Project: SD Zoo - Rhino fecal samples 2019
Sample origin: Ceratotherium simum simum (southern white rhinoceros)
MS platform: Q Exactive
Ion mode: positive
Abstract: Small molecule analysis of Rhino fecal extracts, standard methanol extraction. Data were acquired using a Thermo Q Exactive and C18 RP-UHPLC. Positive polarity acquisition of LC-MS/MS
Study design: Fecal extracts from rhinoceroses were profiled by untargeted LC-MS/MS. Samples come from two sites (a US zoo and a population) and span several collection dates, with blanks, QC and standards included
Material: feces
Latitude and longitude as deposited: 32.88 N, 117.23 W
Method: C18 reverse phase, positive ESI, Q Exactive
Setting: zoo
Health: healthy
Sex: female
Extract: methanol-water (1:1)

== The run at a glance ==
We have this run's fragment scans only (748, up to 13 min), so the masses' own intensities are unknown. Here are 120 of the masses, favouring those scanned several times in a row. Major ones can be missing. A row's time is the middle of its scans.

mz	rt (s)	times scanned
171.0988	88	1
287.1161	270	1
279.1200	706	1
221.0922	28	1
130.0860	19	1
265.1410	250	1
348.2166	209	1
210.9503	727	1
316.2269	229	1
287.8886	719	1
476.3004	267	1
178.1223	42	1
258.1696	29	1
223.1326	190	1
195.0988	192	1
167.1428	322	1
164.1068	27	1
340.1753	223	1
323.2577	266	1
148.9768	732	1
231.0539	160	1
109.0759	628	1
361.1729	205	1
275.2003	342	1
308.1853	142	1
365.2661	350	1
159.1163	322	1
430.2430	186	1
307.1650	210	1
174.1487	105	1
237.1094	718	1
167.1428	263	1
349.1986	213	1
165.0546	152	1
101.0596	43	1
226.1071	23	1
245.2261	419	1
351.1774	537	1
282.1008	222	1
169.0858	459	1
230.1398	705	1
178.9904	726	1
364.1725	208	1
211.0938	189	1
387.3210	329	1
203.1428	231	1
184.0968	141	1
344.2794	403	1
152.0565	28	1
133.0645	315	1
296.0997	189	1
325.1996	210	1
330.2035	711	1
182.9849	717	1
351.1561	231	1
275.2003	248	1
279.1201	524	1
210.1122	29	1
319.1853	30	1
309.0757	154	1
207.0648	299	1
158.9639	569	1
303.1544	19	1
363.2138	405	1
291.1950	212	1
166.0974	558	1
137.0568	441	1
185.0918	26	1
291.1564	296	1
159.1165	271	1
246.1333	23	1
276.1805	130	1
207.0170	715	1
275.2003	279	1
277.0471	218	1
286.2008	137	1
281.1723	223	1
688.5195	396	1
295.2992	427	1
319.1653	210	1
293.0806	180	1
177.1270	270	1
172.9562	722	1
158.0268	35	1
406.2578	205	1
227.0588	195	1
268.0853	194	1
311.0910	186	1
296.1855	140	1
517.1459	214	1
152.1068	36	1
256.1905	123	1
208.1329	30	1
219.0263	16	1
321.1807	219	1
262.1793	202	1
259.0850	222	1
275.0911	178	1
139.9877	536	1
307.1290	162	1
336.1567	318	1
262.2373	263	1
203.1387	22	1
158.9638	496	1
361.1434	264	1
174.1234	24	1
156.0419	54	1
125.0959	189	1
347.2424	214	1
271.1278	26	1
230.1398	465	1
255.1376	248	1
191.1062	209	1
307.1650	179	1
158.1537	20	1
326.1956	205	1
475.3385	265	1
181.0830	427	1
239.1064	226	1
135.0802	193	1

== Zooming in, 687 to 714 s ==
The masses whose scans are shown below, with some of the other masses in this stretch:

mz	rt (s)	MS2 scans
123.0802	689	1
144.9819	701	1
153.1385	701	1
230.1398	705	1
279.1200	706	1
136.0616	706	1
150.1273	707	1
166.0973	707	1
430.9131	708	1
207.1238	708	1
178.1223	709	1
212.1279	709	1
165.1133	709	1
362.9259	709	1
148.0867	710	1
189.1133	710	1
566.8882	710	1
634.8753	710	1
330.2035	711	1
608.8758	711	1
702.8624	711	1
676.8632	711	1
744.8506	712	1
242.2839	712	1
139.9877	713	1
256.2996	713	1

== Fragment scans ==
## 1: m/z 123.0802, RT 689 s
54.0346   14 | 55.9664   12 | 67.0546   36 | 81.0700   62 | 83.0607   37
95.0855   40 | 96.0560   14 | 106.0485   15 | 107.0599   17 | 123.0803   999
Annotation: Likely formula C8H10O ([M+H]+, ion C8H11O+). This scan alone may not settle the call. (p = 0.90).
Annotated peaks: 123.0803 precursor; 95.0855 C7H11+ (CO lost); 81.0700 C6H9+ (C2H2O lost); 67.0546 C5H7+ (C3H4O lost)
Ranked candidates for C8H10O [M+H]+: 4-Ethylphenol, CCc1ccc(O)cc1 (13%); 2,6-Xylenol, Cc1cccc(C)c1O (3%); 2-Phenylethanol, OCCc1ccccc1 (3%); something else (81%)

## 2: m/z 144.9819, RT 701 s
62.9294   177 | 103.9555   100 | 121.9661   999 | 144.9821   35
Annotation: Likely inorganic or metal-containing ion. (p = 0.80)

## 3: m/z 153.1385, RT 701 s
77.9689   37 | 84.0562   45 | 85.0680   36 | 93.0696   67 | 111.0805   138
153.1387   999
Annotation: Ion formula probably C9H17N2+.

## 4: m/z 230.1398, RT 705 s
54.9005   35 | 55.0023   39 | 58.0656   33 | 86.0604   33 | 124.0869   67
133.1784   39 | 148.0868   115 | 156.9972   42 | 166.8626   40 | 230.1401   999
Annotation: Composition C12H16N5+; not identified further. This scan alone may not settle the call.

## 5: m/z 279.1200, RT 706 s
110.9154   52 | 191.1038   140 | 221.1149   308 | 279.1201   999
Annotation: Ion formula probably C13H20NaO5+. This scan alone may not settle the call. (p = 0.70).
Annotated peaks: 279.1201 precursor; 221.1149 C11H18NaO3+ (C2H2O2 lost); 191.1038 C10H16NaO2+ (C3H4O3 lost)

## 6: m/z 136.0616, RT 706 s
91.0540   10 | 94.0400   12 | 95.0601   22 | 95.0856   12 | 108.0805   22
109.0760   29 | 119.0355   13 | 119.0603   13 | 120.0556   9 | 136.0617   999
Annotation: Composition C5H6N5+; not identified further.

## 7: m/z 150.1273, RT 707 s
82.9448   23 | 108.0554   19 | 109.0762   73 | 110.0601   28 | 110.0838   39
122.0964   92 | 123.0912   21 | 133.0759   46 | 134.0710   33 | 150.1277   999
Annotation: Composition C10H16N+; not identified further.

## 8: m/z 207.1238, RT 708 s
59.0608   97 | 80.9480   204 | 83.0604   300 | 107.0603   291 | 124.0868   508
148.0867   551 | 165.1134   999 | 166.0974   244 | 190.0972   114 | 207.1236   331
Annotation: Composition C10H15N4O+; not identified further. (p = 0.99).
Annotated peaks: 207.1236 precursor; 190.0972 C10H12N3O+ (NH3 lost); 166.0974 C8H12N3O+ (C2H3N lost); 165.1134 C8H13N4+ (C2H2O lost); 148.0867 C8H10N3+ (C2H5NO lost); 124.0868 C6H10N3+ (C4H5NO lost); 107.0603 C6H7N2+; 83.0604 C4H7N2+; 59.0608 C2H7N2+

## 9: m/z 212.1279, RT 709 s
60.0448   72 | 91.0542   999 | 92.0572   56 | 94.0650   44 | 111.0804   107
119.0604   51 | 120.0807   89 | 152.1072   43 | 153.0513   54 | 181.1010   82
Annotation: Composition C11H18NO3+; not identified further. (p = 0.96).
Annotated peaks: 152.1072 C9H14NO+ (C2H4O2 lost); 120.0807 C8H10N+ (C3H8O3 lost); 111.0804 C7H11O+; 94.0650 C6H8N+; 91.0542 C7H7+; 60.0448 C2H6NO+

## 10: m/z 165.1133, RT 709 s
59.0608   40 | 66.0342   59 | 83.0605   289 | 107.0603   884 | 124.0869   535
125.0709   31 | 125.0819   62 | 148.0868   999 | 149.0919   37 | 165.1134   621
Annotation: Composition C8H13N4+; not identified further. (p = 1.00).
Annotated peaks: 165.1134 precursor; 148.0868 C8H10N3+ (NH3 lost); 125.0819 C5H9N4+ (C3H4 lost); 124.0869 C6H10N3+ (C2H3N lost); 107.0603 C6H7N2+ (C2H6N2 lost); 83.0605 C4H7N2+ (C4H6N2 lost); 66.0342 C4H4N+ (C4H9N3 lost)

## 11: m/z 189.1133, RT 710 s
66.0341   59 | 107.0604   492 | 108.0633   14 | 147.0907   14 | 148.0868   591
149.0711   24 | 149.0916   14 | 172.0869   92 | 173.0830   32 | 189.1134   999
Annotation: Composition C10H13N4+; not identified further. (p = 0.99).
Annotated peaks: 189.1134 precursor; 173.0830 C9H9N4+ (CH4 lost); 172.0869 C10H10N3+ (NH3 lost); 148.0868 C8H10N3+ (C2H3N lost); 107.0604 C6H7N2+ (C4H6N2 lost); 66.0341 C4H4N+

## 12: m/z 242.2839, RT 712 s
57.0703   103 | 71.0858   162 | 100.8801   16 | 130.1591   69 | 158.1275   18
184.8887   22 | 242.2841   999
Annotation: Composition C16H36N+; not identified further. (p = 1.00). Likely class: Organonitrogen compounds.
Annotated peaks: 242.2841 precursor; 130.1591 C8H20N+; 71.0858 C5H11+; 57.0703 C4H9+

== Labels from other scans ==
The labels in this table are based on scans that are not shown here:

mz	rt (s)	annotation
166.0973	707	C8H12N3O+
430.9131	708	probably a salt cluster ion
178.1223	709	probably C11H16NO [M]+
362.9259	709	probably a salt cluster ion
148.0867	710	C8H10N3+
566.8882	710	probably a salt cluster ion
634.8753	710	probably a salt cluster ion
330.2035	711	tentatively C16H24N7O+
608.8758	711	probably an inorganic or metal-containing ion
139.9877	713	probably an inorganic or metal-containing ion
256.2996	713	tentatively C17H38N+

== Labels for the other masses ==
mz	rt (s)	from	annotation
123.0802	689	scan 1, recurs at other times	probably C8H10O [M+H]+ (perhaps background, or a peak's tail)
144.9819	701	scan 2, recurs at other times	probably an inorganic or metal-containing ion (perhaps background, or a peak's tail)
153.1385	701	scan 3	tentatively C9H17N2+
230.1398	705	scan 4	probably C12H16N5+
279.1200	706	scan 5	tentatively C13H20NaO5+
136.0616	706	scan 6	probably C5H6N5+
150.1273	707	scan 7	probably C10H16N+
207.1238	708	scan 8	C10H15N4O+
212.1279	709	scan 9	C11H18NO3+
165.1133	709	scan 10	C8H13N4+
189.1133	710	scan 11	C10H13N4+
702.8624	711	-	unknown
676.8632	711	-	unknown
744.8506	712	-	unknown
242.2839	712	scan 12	C16H36N+